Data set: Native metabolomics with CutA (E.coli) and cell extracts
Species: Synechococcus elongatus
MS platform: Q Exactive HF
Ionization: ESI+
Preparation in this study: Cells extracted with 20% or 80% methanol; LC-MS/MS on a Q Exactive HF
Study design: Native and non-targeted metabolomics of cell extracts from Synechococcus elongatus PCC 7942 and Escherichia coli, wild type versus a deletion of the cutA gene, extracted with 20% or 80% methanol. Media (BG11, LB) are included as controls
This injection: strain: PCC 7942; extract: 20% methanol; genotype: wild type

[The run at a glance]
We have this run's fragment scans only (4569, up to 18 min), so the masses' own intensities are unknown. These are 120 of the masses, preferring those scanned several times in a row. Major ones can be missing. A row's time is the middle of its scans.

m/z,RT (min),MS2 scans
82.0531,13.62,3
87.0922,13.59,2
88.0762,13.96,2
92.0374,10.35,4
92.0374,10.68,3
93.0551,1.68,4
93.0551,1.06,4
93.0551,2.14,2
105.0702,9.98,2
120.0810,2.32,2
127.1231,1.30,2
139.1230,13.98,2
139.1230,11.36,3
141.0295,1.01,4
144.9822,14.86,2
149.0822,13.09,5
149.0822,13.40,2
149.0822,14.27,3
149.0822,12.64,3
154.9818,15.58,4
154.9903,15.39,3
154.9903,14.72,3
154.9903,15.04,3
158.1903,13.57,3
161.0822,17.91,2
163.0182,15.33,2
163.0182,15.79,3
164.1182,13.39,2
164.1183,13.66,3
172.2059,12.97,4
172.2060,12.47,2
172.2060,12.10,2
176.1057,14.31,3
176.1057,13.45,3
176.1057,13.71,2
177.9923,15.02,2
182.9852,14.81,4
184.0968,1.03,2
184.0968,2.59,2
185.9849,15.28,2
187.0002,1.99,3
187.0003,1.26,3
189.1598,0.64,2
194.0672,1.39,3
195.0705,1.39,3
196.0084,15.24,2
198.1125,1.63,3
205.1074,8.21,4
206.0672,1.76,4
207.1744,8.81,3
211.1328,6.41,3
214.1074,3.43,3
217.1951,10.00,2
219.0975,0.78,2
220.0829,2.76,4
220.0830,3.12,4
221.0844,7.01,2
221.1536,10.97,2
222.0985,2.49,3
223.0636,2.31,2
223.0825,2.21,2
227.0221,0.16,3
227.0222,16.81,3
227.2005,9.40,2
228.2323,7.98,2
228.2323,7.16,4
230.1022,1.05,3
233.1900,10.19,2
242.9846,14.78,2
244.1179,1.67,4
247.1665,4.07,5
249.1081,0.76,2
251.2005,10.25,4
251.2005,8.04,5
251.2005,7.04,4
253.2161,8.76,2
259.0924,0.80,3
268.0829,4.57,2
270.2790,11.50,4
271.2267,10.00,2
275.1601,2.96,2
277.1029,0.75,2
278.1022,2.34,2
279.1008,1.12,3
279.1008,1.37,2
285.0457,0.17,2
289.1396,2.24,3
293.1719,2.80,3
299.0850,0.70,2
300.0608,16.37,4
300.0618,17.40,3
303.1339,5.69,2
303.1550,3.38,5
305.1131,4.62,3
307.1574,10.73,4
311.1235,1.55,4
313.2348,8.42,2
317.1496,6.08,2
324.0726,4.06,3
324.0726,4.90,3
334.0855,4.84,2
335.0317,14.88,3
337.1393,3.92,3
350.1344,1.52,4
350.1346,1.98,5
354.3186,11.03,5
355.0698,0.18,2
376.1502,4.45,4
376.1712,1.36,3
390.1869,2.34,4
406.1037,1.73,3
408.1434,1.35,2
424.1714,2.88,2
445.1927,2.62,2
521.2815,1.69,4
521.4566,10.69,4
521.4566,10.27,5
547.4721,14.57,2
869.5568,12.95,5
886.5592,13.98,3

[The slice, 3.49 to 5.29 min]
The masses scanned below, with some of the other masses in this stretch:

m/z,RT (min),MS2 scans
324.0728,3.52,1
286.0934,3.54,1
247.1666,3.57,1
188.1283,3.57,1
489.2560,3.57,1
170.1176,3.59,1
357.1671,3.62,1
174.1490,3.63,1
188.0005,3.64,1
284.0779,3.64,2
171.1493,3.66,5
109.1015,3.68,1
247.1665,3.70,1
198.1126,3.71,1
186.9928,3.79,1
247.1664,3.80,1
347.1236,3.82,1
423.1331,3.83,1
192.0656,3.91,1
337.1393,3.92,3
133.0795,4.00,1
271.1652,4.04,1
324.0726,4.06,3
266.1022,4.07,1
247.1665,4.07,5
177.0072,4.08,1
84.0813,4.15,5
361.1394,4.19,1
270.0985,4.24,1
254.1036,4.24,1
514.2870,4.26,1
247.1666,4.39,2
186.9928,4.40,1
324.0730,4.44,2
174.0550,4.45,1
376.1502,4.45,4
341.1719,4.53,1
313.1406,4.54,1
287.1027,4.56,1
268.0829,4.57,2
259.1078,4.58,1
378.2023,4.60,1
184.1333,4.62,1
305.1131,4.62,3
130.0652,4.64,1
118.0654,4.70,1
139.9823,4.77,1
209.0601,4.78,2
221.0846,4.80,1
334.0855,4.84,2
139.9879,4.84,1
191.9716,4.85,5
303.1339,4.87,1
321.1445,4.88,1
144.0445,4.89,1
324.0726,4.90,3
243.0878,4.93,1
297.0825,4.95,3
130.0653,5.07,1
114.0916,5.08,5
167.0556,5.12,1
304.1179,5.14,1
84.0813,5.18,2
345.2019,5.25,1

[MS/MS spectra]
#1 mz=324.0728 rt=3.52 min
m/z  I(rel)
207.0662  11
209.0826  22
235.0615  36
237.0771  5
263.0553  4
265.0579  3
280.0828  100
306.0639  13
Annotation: C15H10N5O4+; most likely C15H9N5O4 as [M+H]+. No structure assigned. Estimated probability 0.87.
Peaks:
- 207.0662 C12H7N4+
- 209.0826 C12H9N4+
- 235.0615 C13H7N4O+ (loss of C2H3NO3)
- 237.0771 C13H9N4O+ (loss of C2HNO3)
- 280.0828 C14H10N5O2+ (loss of CO2)

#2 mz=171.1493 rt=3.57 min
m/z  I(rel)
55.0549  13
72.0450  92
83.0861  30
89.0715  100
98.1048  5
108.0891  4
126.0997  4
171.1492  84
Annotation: C9H19N2O+; most likely C9H18N2O as [M+H]+. No structure assigned. Estimated probability 0.89.
Peaks:
- 55.0549 C4H7+
- 72.0450 C3H6NO+ (loss of C6H13N)
- 83.0861 C6H11+ (loss of C3H8N2O)
- 89.0715 C3H9N2O+ (loss of C6H10)
- 171.1492 C9H19N2O+ precursor
Structure candidates for C9H18N2O [M+H]+, most likely first:
- 3-Cyclohexyl-1,1-dimethylurea, CN(C)C(=O)NC1CCCCC1: 0.28
- none of these: 0.72

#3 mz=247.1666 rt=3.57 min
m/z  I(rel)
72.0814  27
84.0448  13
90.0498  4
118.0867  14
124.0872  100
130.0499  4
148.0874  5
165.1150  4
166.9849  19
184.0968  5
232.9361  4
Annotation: Ion formula probably C12H19N6+. The call may need more than this one scan. Estimated probability 0.77.
Peaks:
- 72.0814 C4H10N+
- 124.0872 C6H10N3+
- 148.0874 C8H10N3+ (loss of C4H9N3)

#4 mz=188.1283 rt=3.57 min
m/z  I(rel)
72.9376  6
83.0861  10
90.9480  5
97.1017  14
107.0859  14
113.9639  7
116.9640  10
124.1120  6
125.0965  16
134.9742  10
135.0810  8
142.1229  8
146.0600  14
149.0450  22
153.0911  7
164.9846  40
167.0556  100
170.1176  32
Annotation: Ion formula probably C9H18NO3+. Much of the strong signal is not assigned to this ion.

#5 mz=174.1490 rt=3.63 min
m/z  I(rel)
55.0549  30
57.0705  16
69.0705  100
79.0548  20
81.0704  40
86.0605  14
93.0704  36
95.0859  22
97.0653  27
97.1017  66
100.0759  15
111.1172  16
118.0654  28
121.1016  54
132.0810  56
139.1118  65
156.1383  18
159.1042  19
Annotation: C9H20NO2+; most likely C9H16O2 as [M+NH4]+. No structure assigned. Estimated probability 0.84.
Peaks:
- 55.0549 C4H7+
- 57.0705 C4H9+
- 69.0705 C5H9+
- 79.0548 C6H7+
- 81.0704 C6H9+
- 93.0704 C7H9+
- 95.0859 C7H11+
- 97.0653 C6H9O+
- 97.1017 C7H13+ (loss of C2H7NO2)
- 111.1172 C8H15+ (loss of CH5NO2)
- 121.1016 C9H13+ (loss of 2 H2O + NH3)
- 139.1118 C9H15O+ (loss of H2O + NH3)
- 156.1383 C9H18NO+ (loss of H2O)

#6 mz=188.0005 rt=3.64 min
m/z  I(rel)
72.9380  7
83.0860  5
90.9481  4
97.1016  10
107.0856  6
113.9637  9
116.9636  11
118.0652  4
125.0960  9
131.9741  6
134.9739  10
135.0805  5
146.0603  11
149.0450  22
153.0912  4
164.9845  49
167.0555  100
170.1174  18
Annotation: Likely inorganic or metal-containing ion. Estimated probability 0.80.

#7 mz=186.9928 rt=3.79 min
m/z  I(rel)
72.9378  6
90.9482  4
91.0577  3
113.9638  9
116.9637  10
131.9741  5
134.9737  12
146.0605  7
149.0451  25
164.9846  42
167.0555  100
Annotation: Likely inorganic or metal-containing ion. Estimated probability 0.80.

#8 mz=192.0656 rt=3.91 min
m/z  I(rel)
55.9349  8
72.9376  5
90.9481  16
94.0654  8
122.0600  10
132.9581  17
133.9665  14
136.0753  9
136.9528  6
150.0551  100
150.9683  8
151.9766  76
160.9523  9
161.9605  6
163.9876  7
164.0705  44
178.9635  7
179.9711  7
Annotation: C10H10NO3+; most likely C10H9NO3 as [M+H]+. No structure assigned. Estimated probability 0.76.
Peaks:
- 94.0654 C6H8N+ (loss of C4H2O3)
- 122.0600 C7H8NO+ (loss of C3H2O2)
- 136.0753 C8H10NO+ (loss of C2O2)
- 150.0551 C8H8NO2+ (loss of C2H2O)
- 164.0705 C9H10NO2+ (loss of CO)

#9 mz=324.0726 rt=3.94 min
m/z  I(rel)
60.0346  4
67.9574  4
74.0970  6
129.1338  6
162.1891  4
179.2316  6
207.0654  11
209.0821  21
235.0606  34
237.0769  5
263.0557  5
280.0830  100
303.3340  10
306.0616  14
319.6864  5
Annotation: C15H10N5O4+; most likely C15H9N5O4 as [M+H]+. No structure assigned. Estimated probability 0.86.
Peaks:
- 209.0821 C12H9N4+
- 237.0769 C13H9N4O+ (loss of C2HNO3)
- 280.0830 C14H10N5O2+ (loss of CO2)
- 306.0616 C15H8N5O3+ (loss of H2O)

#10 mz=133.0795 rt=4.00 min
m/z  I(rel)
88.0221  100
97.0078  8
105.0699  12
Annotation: Tentatively Tetramethylthiourea, CN(C)C(=S)N(C)C (C5H12N2S, [M+H]+). Estimated probability 0.54. Class: Thioureas.
Peaks:
- 88.0221 C3H6NS+ (loss of C2H7N)
Structure candidates for C5H12N2S [M+H]+, most likely first:
- Tetramethylthiourea, CN(C)C(=S)N(C)C: 0.54
- none of these: 0.46

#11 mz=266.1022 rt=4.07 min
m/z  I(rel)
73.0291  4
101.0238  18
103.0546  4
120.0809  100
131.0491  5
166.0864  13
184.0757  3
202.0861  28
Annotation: Tentatively N-succinyl-phenylalanine, O=C(O)CCC(=O)NC(Cc1ccccc1)C(=O)O or a related isomer (C13H15NO5, [M+H]+). Estimated probability 0.53. Class: Carboxylic acids and derivatives.
Peaks:
- 101.0238 C4H5O3+
- 103.0546 C8H7+
- 120.0809 C8H10N+
- 131.0491 C9H7O+
- 166.0864 C9H12NO2+
- 202.0861 C12H12NO2+ (loss of CH2O2 + H2O)
Structure candidates for C13H15NO5 [M+H]+, most likely first:
- N-succinyl-phenylalanine, O=C(O)CCC(=O)NC(Cc1ccccc1)C(=O)O: 0.43
- none of these: 0.57

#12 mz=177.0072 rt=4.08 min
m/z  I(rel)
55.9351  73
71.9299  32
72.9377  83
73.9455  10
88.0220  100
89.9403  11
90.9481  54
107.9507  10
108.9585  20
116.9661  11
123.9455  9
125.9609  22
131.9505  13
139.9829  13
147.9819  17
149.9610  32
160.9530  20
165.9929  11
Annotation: Likely inorganic or metal-containing ion. Estimated probability 0.80.

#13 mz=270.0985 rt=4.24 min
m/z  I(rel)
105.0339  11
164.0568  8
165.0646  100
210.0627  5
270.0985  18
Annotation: Formula candidates: C13H12N5O2+ 0.86. The first would be C13H11N5O2 as [M+H]+. Under C13H12N5O2+: assigned ions: 164.0568 C6H6N5O+, 105.0339 C7H5O+.

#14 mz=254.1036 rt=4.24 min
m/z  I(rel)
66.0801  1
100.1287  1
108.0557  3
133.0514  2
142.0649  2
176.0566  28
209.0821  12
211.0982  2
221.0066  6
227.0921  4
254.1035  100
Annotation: Tentatively 2-amino-6-benzyl-3H-pteridin-4-one, Nc1nc2ncc(Cc3ccccc3)nc2c(=O)[nH]1 or a related isomer (C13H11N5O, [M+H]+). Estimated probability 0.51.
Peaks:
- 108.0557 C5H6N3+
- 133.0514 C6H5N4+
- 142.0649 C10H8N+
- 176.0566 C7H6N5O+ (loss of C6H6)
- 209.0821 C12H9N4+ (loss of CH3NO)
- 211.0982 C12H11N4+ (loss of HNCO)
- 227.0921 C12H11N4O+ (loss of HCN)
- 254.1035 C13H12N5O+ precursor
Structure candidates for C13H11N5O [M+H]+, most likely first:
- 2-amino-6-benzyl-3H-pteridin-4-one, Nc1nc2ncc(Cc3ccccc3)nc2c(=O)[nH]1: 0.36
- 2-amino-7-benzyl-3H-pteridin-4-one, Nc1nc2nc(Cc3ccccc3)cnc2c(=O)[nH]1: 0.04
- O=C1NC(c2ccccc2)C2Cn3ncnc3N=C12: 0.04
- none of these: 0.56

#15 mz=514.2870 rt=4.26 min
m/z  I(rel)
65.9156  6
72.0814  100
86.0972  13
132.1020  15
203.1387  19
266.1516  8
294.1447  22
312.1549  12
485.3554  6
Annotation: Ion formula probably C23H40N5O8+. This ion alone may not settle the call. Estimated probability 0.71.
Peaks:
- 72.0814 C4H10N+
- 86.0972 C5H12N+
- 132.1020 C6H14NO2+
- 203.1387 C9H19N2O3+
- 294.1447 C14H20N3O4+
- 312.1549 C14H22N3O5+

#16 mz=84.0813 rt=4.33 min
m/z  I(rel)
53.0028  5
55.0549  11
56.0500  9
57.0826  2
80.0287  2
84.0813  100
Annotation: Ion formula probably C5H10N+. Estimated probability 0.88.
Peaks:
- 55.0549 C4H7+ (loss of CH3N)
- 56.0500 C3H6N+ (loss of C2H4)
- 84.0813 C5H10N+ precursor
Structure candidates for C5H9N [M+H]+, most likely first:
- 2-methyl-1-azabicyclo[1.1.1]pentane, CC1C2CN1C2: 0.10
- 1,2,3,6-Tetrahydropyridine, C1=CCNCC1: 0.07
- 2-Methylbutyronitrile, CCC(C)C#N: 0.05
- none of these: 0.78

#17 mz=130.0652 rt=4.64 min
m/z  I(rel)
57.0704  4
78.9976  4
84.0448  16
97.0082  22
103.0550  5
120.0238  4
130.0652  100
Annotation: The ion is C9H8N+.

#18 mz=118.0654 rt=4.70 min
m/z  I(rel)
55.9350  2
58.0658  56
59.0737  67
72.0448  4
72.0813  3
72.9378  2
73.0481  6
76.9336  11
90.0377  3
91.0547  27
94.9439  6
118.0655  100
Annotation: The ion is C8H8N+. May be an in-source fragment.

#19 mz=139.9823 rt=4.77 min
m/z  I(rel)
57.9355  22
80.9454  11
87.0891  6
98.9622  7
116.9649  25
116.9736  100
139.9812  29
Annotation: Likely inorganic or metal-containing ion. Estimated probability 0.80.

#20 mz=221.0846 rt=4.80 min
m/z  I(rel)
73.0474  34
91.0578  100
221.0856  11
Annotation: Likely metal adduct ion. Estimated probability 0.97.

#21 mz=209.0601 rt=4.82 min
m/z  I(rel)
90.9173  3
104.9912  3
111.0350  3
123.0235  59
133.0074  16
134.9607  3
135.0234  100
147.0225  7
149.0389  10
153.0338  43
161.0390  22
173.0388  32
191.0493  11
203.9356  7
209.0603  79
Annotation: Losses from the precursor: H2O to 191.0493, 2 H2O to 173.0388. Formula candidates: C14H9O2+ 0.89.

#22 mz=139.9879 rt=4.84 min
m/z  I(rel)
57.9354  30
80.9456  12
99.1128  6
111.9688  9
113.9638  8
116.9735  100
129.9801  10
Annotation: Likely inorganic or metal-containing ion. Estimated probability 0.80.

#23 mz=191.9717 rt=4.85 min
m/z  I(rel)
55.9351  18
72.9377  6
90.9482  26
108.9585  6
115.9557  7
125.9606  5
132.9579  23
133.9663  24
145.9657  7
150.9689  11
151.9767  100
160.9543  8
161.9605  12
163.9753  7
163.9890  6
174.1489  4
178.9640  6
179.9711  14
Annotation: Likely inorganic or metal-containing ion. Estimated probability 0.80.

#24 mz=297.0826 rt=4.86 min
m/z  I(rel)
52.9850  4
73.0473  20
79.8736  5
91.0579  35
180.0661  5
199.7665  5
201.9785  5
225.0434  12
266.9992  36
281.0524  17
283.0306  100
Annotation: Reads as iron adduct ion (FeC10H25O4S+). Estimated probability 0.68.

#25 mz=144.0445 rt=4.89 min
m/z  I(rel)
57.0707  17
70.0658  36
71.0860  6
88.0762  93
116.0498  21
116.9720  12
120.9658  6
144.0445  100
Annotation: The ion is C9H6NO+. Much of the strong signal is not assigned to this ion.

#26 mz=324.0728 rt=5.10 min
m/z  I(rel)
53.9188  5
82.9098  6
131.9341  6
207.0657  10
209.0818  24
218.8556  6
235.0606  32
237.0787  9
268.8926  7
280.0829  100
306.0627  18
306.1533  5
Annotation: C15H10N5O4+; most likely C15H9N5O4 as [M+H]+. No structure assigned. Estimated probability 0.86.
Peaks:
- 209.0818 C12H9N4+
- 280.0829 C14H10N5O2+ (loss of CO2)
- 306.0627 C15H8N5O3+ (loss of H2O)

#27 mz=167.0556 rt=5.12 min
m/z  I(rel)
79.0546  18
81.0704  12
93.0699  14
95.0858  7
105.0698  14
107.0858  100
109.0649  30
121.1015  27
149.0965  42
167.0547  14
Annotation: Unknown.

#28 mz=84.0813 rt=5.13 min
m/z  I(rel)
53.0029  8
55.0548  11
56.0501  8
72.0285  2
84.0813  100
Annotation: Ion formula probably C5H10N+. Estimated probability 0.88.
Peaks:
- 55.0548 C4H7+ (loss of CH3N)
- 56.0501 C3H6N+ (loss of C2H4)
- 84.0813 C5H10N+ precursor
Structure candidates for C5H9N [M+H]+, most likely first:
- 2-methyl-1-azabicyclo[1.1.1]pentane, CC1C2CN1C2: 0.10
- 1,2,3,6-Tetrahydropyridine, C1=CCNCC1: 0.07
- 2-Methylbutyronitrile, CCC(C)C#N: 0.05
- none of these: 0.78

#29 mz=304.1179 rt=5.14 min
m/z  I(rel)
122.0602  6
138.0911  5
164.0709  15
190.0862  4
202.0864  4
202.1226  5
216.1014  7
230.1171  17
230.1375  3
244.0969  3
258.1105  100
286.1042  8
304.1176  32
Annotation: C16H18NO5+; most likely C16H17NO5 as [M+H]+. No structure assigned.

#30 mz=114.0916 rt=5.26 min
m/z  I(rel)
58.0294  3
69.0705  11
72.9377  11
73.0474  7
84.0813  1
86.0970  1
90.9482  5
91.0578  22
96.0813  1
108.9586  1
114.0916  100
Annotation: C6H12NO+; most likely C6H11NO as [M+H]+. No structure assigned.

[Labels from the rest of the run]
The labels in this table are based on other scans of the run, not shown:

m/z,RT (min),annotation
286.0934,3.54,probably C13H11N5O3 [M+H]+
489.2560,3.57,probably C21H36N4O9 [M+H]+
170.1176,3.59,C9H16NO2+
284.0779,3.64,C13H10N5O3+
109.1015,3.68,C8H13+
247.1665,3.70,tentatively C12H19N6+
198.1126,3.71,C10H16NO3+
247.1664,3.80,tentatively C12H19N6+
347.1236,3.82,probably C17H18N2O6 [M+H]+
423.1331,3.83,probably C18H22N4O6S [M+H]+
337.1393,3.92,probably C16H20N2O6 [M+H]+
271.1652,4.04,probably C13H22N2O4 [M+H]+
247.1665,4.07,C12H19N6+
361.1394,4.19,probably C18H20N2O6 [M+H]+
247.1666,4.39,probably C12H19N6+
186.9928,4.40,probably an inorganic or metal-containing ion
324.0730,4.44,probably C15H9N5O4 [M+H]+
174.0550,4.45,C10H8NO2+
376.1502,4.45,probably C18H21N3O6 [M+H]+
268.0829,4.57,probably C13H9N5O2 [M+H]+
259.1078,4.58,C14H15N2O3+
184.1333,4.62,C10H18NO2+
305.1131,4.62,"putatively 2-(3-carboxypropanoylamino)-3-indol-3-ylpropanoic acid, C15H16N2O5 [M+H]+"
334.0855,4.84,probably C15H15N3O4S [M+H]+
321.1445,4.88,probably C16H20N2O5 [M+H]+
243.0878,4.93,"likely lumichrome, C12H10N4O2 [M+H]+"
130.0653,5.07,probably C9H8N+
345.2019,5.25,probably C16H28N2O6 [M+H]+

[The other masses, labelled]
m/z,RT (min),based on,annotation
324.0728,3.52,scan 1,probably C15H9N5O4 [M+H]+
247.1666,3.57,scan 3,tentatively C12H19N6+
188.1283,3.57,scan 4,tentatively C9H18NO3+ (the spectrum may be mixed)
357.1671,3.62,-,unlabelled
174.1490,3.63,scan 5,probably C9H16O2 [M+NH4]+
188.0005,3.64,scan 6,probably an inorganic or metal-containing ion
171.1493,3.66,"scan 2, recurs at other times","probably C9H18N2O [M+H]+ (perhaps background, or a peak's tail)"
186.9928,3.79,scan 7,probably an inorganic or metal-containing ion
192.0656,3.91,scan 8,probably C10H9NO3 [M+H]+
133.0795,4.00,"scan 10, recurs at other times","tentatively Tetramethylthiourea, C5H12N2S [M+H]+, usually a lab contaminant (perhaps background, or a peak's tail)"
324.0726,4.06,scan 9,probably C15H9N5O4 [M+H]+
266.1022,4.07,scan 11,"tentatively N-succinyl-phenylalanine or an isomer, C13H15NO5 [M+H]+"
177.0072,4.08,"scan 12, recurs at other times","probably an inorganic or metal-containing ion (perhaps background, or a peak's tail)"
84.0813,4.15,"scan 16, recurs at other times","tentatively C5H10N+ (perhaps background, or a peak's tail)"
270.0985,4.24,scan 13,unlabelled
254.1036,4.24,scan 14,"tentatively 2-amino-6-benzyl-3H-pteridin-4-one or an isomer, C13H11N5O [M+H]+"
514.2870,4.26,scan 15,tentatively C23H40N5O8+
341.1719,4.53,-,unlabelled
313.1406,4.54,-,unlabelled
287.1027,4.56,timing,probably [M+H-H2O]+ of the molecule that gives 305.1131 (C15H16N2O5)
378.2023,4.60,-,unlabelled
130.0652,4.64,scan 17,probably C9H8N+
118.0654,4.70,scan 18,probably C8H8N+
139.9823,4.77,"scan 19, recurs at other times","probably an inorganic or metal-containing ion (perhaps background, or a peak's tail)"
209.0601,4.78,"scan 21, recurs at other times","unlabelled (perhaps background, or a peak's tail)"
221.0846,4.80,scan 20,probably a metal adduct ion
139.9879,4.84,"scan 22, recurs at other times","probably an inorganic or metal-containing ion (perhaps background, or a peak's tail)"
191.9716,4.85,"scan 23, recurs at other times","probably an inorganic or metal-containing ion (perhaps background, or a peak's tail)"
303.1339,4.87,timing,probably [M+H-H2O]+ of the molecule that gives 321.1445 (C16H20N2O5)
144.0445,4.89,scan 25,probably C9H6NO+ (the spectrum may be mixed)
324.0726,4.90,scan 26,probably C15H9N5O4 [M+H]+
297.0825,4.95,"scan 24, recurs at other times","probably an iron adduct ion (perhaps background, or a peak's tail)"
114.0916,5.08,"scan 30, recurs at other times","probably C6H11NO [M+H]+ (perhaps background, or a peak's tail)"
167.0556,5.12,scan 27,unlabelled
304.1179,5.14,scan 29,probably C16H17NO5 [M+H]+
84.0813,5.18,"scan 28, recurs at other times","tentatively C5H10N+ (perhaps background, or a peak's tail)"

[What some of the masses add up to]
- At 4.62 min, 2 masses probably come from one molecule, putatively 2-(3-carboxypropanoylamino)-3-indol-3-ylpropanoic acid (C15H16N2O5): 305.1131 [M+H]+ and 287.1027 [M+H-H2O]+.
- At 4.88 min, 2 masses probably come from one molecule, C16H20N2O5: 321.1445 [M+H]+ and 303.1339 [M+H-H2O]+.